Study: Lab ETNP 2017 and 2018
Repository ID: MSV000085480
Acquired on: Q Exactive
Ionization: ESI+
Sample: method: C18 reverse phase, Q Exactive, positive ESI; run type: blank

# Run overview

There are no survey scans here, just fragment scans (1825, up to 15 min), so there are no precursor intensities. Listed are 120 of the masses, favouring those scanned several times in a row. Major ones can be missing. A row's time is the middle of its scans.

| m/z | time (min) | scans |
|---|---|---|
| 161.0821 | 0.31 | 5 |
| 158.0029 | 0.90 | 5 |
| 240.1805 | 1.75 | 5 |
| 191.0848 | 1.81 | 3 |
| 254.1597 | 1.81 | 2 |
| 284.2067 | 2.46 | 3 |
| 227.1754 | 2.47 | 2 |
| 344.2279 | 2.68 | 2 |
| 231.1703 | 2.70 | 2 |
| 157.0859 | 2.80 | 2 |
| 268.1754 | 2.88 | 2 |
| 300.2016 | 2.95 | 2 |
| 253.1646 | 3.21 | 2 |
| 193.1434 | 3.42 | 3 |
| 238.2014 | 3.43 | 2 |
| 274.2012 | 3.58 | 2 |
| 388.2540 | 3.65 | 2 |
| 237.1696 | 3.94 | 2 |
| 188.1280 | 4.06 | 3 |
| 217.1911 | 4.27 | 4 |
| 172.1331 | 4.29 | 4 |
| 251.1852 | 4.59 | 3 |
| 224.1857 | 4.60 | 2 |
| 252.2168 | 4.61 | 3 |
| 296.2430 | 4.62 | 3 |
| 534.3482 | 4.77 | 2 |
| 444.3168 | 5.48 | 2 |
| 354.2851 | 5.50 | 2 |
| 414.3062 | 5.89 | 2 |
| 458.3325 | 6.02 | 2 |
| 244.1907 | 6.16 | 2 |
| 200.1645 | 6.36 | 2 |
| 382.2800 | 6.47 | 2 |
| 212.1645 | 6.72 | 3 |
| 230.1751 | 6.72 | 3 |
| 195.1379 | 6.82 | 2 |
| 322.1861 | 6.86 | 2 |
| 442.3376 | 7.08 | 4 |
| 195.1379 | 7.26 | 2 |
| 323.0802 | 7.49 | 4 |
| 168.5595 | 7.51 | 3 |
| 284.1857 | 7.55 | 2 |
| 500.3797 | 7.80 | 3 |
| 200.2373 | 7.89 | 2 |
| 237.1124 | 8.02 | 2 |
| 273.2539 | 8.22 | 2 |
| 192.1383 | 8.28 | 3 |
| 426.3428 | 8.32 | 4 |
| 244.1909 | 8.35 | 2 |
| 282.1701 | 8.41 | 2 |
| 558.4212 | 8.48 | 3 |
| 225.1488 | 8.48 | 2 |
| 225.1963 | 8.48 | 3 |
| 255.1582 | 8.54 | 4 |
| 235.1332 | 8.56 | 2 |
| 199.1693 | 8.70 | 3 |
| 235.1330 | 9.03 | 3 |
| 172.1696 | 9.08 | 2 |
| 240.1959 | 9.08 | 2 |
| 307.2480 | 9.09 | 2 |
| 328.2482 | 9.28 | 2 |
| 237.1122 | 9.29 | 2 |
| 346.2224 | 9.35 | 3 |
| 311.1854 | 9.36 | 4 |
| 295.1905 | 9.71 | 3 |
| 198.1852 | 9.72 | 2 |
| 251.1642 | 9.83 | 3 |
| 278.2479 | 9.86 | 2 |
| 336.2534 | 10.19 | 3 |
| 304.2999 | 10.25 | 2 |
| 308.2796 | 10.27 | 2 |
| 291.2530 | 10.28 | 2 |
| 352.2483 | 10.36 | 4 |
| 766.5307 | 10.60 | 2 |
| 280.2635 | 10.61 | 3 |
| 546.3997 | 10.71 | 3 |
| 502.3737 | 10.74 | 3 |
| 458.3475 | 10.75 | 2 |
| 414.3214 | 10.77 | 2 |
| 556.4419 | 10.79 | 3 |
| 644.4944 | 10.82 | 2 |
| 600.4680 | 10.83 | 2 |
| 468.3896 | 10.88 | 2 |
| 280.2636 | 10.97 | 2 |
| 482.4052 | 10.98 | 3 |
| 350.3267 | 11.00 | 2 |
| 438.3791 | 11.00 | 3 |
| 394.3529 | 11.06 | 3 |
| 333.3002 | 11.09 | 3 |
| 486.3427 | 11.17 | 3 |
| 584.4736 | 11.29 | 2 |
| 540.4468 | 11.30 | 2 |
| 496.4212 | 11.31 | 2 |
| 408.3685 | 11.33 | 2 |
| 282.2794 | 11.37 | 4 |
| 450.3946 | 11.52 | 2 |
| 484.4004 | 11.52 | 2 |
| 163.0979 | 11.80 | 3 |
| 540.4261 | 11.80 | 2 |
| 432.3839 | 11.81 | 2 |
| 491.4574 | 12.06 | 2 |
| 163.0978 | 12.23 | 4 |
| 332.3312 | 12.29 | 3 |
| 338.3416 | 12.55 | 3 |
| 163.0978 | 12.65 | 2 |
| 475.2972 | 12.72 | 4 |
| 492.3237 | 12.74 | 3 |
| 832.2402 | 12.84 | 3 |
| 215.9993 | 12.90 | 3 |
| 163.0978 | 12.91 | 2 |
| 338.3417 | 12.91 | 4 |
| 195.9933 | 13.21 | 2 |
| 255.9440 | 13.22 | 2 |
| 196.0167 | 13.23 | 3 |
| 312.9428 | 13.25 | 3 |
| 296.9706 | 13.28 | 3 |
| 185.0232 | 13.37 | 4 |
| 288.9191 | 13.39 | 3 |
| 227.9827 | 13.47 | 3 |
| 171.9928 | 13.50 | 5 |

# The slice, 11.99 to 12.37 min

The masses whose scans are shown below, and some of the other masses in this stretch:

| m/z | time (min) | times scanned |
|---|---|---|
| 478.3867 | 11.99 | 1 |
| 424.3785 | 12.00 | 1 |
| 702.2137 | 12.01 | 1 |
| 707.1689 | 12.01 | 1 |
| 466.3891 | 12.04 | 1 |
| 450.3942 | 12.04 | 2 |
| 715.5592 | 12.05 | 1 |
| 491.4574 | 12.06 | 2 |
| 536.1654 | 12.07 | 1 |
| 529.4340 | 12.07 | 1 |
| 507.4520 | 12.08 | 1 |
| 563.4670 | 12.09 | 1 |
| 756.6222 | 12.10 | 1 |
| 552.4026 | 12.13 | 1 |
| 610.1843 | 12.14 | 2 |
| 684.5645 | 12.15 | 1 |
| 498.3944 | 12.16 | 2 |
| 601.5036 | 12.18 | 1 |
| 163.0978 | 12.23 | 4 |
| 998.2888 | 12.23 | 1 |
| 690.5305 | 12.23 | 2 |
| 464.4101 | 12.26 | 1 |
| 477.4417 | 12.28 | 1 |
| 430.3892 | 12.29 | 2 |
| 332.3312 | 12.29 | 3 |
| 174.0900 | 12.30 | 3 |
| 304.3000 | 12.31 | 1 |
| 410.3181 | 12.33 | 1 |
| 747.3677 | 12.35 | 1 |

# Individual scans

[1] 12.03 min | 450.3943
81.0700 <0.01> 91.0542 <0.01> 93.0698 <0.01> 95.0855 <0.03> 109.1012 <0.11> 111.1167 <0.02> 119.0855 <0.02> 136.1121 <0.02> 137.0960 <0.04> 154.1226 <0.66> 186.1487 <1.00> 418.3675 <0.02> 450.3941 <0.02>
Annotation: The ion is C28H52NO3+. Confidence 1.00.
Peaks: m/z 109.1012 C8H13+; m/z 154.1226 C9H16NO+; m/z 186.1487 C10H20NO2+; m/z 450.3941 precursor

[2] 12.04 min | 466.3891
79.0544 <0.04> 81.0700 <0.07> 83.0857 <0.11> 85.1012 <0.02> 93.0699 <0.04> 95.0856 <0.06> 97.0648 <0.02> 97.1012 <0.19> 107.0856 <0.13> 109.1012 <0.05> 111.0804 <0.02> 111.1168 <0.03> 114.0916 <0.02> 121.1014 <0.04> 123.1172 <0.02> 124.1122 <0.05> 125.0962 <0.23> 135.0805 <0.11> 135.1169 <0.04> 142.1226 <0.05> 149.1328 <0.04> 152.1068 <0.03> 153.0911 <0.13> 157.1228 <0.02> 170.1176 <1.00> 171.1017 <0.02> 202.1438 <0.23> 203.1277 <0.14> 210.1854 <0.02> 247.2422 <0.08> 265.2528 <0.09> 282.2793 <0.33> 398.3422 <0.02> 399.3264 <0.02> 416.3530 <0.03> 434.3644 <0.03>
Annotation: The ion is C28H52NO4+. Confidence 0.98.
Peaks: m/z 79.0544 C6H7+; m/z 81.0700 C6H9+; m/z 83.0857 C6H11+; m/z 93.0699 C7H9+; m/z 95.0856 C7H11+; m/z 97.1012 C7H13+; m/z 107.0856 C8H11+; m/z 109.1012 C8H13+; m/z 121.1014 C9H13+; m/z 124.1122 C8H14N+; m/z 125.0962 C8H13O+; m/z 135.0805 C9H11O+; m/z 135.1169 C10H15+; m/z 142.1226 C8H16NO+; m/z 153.0911 C9H13O2+; m/z 170.1176 C9H16NO2+; m/z 202.1438 C10H20NO3+; m/z 203.1277 C10H19O4+; m/z 247.2422 C18H31+; m/z 265.2528 C18H33O+; m/z 282.2793 C18H36NO+

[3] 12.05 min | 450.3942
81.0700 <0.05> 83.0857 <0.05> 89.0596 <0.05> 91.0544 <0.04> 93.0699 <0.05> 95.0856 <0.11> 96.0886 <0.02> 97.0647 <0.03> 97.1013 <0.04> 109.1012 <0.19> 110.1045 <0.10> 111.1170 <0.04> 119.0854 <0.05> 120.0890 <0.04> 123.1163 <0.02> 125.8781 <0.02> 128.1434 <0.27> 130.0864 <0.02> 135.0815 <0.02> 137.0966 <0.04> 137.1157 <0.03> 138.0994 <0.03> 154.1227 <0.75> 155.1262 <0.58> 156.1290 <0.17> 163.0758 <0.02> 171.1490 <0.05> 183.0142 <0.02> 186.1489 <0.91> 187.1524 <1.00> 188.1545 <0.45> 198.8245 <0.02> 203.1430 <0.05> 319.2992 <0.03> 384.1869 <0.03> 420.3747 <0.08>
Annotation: The ion is C28H52NO3+. Confidence 0.99.
Peaks: m/z 81.0700 C6H9+; m/z 83.0857 C6H11+; m/z 91.0544 C7H7+; m/z 93.0699 C7H9+; m/z 95.0856 C7H11+; m/z 97.1013 C7H13+; m/z 109.1012 C8H13+; m/z 111.1170 C8H15+; m/z 119.0854 C9H11+; m/z 128.1434 C8H18N+; m/z 137.0966 C9H13O+; m/z 154.1227 C9H16NO+; m/z 186.1489 C10H20NO2+; m/z 203.1430 C14H19O+

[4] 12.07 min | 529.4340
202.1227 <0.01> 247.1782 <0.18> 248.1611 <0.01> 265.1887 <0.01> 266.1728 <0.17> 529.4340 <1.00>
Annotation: Likely formula C31H58N2O3 ([M+Na]+, ion C31H58N2NaO3+). This ion alone may not settle the call. Confidence 0.76.
Peaks: m/z 202.1227 C13H16NO+; m/z 247.1782 C13H24N2NaO+; m/z 265.1887 C13H26N2NaO2+; m/z 266.1728 C13H25NNaO3+; m/z 529.4340 precursor

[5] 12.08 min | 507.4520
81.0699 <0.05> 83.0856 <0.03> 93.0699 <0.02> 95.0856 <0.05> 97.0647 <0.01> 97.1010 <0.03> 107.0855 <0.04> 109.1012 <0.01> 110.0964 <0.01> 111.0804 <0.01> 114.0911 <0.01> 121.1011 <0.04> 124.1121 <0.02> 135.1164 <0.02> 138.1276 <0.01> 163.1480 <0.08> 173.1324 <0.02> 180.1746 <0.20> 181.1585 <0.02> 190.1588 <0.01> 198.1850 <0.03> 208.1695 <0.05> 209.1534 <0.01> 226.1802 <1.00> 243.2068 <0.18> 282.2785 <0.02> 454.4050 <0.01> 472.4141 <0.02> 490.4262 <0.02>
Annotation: Comes out with scan 4, and the two masses fit one molecule, C31H58N2O3, as [M+Na]+ there and [M+H]+ here. That would make the ion C31H59N2O3+.
Peaks: m/z 81.0699 C6H9+; m/z 95.0856 C7H11+; m/z 163.1480 C12H19+; m/z 180.1746 C12H22N+; m/z 208.1695 C13H22NO+; m/z 226.1802 C13H24NO2+; m/z 243.2068 C13H27N2O2+

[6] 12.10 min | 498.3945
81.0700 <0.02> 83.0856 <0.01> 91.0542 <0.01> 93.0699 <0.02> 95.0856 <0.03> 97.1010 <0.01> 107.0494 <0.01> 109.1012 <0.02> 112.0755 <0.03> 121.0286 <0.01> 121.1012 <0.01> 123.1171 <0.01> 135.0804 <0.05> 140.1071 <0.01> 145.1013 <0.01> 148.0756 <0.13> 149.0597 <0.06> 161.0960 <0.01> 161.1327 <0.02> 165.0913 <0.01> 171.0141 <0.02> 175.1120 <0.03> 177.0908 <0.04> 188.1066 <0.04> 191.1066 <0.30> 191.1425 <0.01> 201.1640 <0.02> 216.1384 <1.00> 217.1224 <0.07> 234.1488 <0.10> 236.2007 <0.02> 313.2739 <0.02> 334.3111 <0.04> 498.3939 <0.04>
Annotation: Tentative composition C32H52NO3+. Confidence 0.83.
Peaks: m/z 135.0804 C9H11O+; m/z 148.0756 C9H10NO+; m/z 149.0597 C9H9O2+; m/z 188.1066 C12H14NO+; m/z 191.1066 C12H15O2+; m/z 216.1384 C14H18NO+; m/z 217.1224 C14H17O2+; m/z 234.1488 C14H20NO2+; m/z 334.3111 C22H40NO+; m/z 498.3939 precursor

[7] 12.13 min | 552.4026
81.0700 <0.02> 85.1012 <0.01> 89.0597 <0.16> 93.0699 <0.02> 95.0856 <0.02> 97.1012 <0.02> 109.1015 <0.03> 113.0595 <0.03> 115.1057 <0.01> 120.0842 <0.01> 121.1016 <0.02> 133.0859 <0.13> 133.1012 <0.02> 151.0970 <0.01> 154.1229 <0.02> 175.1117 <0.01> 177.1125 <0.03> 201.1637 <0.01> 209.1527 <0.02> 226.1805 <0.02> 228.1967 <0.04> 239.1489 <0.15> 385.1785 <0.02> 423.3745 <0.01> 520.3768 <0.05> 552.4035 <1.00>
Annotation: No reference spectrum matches. Ranked ion formulas (unconfirmed): C28H59NO7P+ 0.61. Top candidate: [M+H]+ of C28H58NO7P. If C28H59NO7P+: assigned ions: 520.3768 C27H55NO6P+, 228.1967 C13H26NO2+, 226.1805 C13H24NO2+, 201.1637 C15H21+, 175.1117 C12H15O+, 154.1229 C9H16NO+, 151.0970 C6H15O4+, 133.1012 C10H13+, 121.1016 C9H13+, 113.0595 C6H9O2+, 109.1015 C8H13+, 97.1012 C7H13+, 95.0856 C7H11+, 93.0699 C7H9+, 85.1012 C6H13+, 81.0700 C6H9+. Mass differences fit CH4O to 520.3768.

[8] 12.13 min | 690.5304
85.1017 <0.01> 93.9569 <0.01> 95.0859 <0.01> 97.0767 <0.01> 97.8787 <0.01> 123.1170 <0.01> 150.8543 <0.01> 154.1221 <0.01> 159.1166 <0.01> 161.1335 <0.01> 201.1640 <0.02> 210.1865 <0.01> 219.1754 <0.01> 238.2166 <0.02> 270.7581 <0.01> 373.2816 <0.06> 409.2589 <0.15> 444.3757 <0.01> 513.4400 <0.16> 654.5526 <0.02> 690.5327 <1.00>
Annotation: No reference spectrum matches. Formula: undetermined. Mass differences fit HCl to 654.5526. Fragments with one fitting formula: 159.1166 C12H15+, 123.1170 C9H15+, 95.0859 C7H11+.

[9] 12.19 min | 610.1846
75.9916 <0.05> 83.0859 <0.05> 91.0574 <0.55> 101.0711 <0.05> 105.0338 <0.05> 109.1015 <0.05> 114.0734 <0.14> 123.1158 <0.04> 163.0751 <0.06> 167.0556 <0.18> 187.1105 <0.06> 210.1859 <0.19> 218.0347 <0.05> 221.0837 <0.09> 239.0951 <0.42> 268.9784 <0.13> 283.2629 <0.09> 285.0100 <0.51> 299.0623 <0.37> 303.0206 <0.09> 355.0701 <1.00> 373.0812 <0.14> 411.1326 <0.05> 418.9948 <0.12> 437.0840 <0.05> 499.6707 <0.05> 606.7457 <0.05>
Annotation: Reads as siloxane background ion. Confidence 0.95.

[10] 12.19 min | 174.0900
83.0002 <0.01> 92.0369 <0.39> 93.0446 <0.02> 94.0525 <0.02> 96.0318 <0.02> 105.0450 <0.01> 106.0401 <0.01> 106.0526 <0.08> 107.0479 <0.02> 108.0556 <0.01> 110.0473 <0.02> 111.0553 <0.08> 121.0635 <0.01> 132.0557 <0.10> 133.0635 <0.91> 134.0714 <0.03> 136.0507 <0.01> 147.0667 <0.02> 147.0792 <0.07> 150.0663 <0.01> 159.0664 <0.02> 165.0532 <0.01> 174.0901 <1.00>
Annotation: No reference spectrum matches. Formula: undetermined. Fragments with one fitting formula: 132.0557 C7H6N3+.

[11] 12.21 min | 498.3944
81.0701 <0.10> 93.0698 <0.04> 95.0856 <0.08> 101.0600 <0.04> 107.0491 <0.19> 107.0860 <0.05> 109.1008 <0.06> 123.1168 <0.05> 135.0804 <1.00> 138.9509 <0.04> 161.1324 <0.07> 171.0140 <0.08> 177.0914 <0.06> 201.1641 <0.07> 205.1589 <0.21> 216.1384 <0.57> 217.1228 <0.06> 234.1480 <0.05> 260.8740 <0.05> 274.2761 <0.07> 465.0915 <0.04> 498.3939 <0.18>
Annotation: Tentative composition C32H52NO3+. Confidence 0.64.
Peaks: m/z 81.0701 C6H9+; m/z 93.0698 C7H9+; m/z 95.0856 C7H11+; m/z 101.0600 C5H9O2+; m/z 107.0491 C7H7O+; m/z 107.0860 C8H11+; m/z 109.1008 C8H13+; m/z 123.1168 C9H15+; m/z 135.0804 C9H11O+; m/z 161.1324 C12H17+; m/z 177.0914 C11H13O2+; m/z 201.1641 C15H21+; m/z 205.1589 C14H21O+; m/z 216.1384 C14H18NO+; m/z 217.1228 C14H17O2+; m/z 234.1480 C14H20NO2+; m/z 498.3939 precursor
Structure candidates for C32H51NO3 [M+H]+, most likely first: C=C(C)C1CCC2(C=NO)CCC3(C)C(CCC4C5(C)CCC(OC(C)=O)C(C)(C)C5CCC43C)C12, p=0.05; CC(=O)OC1(N)CCC2(C)C(CCC3(C)C2CCC2C4=C(C(C)C)C(=O)CC4(C)CCC23C)C1(C)C, p=0.05; something else, p=0.90

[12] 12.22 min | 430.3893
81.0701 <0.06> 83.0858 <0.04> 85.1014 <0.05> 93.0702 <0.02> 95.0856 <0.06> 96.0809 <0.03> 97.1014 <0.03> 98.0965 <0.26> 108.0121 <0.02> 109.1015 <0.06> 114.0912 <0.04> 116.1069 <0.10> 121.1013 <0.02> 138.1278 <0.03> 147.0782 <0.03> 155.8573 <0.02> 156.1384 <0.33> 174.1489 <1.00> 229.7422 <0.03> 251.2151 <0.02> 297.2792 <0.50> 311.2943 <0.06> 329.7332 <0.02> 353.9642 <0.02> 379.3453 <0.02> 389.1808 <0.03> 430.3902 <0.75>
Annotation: Likely formula C25H51NO4 ([M+H]+, ion C25H52NO4+). Confidence 0.93.
Peaks: m/z 81.0701 C6H9+; m/z 83.0858 C6H11+; m/z 85.1014 C6H13+; m/z 95.0856 C7H11+; m/z 98.0965 C6H12N+; m/z 109.1015 C8H13+; m/z 116.1069 C6H14NO+; m/z 156.1384 C9H18NO+; m/z 174.1489 C9H20NO2+; m/z 297.2792 C19H37O2+; m/z 311.2943 C20H39O2+; m/z 430.3902 precursor
Structure candidates for C25H51NO4 [M+H]+, most likely first: CCCCCCCCCCCCCCCC(=O)OC(C)CN(CC(C)O)CC(C)O (in silico), p=0.19; something else, p=0.81

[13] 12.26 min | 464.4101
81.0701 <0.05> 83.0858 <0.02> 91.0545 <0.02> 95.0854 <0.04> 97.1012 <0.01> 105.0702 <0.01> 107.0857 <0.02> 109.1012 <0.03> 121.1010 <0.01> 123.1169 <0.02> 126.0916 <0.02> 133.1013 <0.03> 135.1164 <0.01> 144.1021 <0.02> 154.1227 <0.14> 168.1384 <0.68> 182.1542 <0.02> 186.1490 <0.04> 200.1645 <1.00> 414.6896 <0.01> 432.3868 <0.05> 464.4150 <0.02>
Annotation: The ion is C29H54NO3+. Confidence 0.98.
Peaks: m/z 81.0701 C6H9+; m/z 95.0854 C7H11+; m/z 154.1227 C9H16NO+; m/z 168.1384 C10H18NO+; m/z 200.1645 C11H22NO2+; m/z 464.4150 precursor

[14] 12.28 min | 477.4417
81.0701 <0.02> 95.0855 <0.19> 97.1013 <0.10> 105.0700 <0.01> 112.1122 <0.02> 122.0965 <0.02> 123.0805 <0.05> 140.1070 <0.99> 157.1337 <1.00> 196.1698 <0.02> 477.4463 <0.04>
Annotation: Precursor ion composition C30H57N2O2+; no structure assigned.
Peaks: m/z 95.0855 C7H11+; m/z 97.1013 C7H13+; m/z 123.0805 C8H11O+; m/z 140.1070 C8H14NO+; m/z 157.1337 C8H17N2O+; m/z 477.4463 precursor

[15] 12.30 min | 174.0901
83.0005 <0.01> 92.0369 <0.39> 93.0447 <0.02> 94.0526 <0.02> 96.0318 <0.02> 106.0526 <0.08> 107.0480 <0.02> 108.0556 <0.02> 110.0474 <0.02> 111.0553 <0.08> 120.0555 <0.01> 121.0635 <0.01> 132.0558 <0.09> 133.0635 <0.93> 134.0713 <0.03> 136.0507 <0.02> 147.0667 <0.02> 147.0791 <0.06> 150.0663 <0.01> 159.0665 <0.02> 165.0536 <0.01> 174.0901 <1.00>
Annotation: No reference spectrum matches. Formula: undetermined. Fragments with one fitting formula: 132.0558 C7H6N3+.

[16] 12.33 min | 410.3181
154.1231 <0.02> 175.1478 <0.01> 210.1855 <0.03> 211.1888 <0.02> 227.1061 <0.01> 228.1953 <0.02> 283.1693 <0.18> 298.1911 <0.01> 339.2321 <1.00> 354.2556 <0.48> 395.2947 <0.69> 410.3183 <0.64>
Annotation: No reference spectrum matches. Ranked ion formulas (unconfirmed): C24H45NO2P+ 0.17. Mass differences fit C4H8 to 354.2556.

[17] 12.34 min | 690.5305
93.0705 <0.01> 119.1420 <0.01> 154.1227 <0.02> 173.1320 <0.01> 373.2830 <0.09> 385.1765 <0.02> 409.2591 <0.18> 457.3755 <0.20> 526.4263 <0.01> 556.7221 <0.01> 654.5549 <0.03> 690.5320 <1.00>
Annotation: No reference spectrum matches. Ranked ion formulas (unconfirmed): C41H72NO7+ 0.69. Top candidate: [M+H]+ of C41H71NO7. If C41H72NO7+: peaks explained: 526.4263 C34H56NO3+, 409.2591 C23H37O6+, 173.1320 C13H17+, 154.1227 C9H16NO+, 93.0705 C7H9+.

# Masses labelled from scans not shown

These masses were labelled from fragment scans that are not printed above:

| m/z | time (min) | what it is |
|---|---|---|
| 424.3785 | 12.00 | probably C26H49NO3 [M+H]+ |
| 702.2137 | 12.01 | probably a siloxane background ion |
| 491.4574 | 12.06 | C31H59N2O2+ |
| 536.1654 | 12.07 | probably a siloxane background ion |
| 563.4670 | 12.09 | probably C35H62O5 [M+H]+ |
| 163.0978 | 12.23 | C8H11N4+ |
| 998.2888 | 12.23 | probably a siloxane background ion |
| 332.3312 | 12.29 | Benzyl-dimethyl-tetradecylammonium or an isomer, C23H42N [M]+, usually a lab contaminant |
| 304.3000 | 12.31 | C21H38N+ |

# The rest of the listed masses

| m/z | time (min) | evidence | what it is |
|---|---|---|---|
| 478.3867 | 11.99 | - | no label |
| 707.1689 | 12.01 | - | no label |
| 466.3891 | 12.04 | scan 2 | C28H52NO4+ |
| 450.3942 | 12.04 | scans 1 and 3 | C28H52NO3+ |
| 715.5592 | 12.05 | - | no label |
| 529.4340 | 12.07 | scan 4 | probably C31H58N2O3 [M+Na]+ |
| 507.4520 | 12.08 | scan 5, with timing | probably [M+H]+ of the molecule that gives 529.4340 (C31H58N2O3) |
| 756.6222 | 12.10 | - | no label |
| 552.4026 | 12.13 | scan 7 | no label |
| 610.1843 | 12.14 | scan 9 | probably a siloxane background ion |
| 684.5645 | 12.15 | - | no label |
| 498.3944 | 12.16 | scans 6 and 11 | tentatively C32H52NO3+ |
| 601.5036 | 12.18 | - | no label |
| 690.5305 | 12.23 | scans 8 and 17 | no label |
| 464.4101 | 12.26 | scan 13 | C29H54NO3+ |
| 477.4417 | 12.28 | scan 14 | C30H57N2O2+ |
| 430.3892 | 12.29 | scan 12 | probably C25H51NO4 [M+H]+ |
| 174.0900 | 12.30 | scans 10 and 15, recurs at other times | no label (perhaps background, or a peak's tail) |
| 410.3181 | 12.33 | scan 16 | no label |
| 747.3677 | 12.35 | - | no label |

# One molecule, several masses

- At 12.07 min, 2 masses probably come from one molecule, C31H58N2O3: 529.4340 [M+Na]+ and 507.4520 [M+H]+.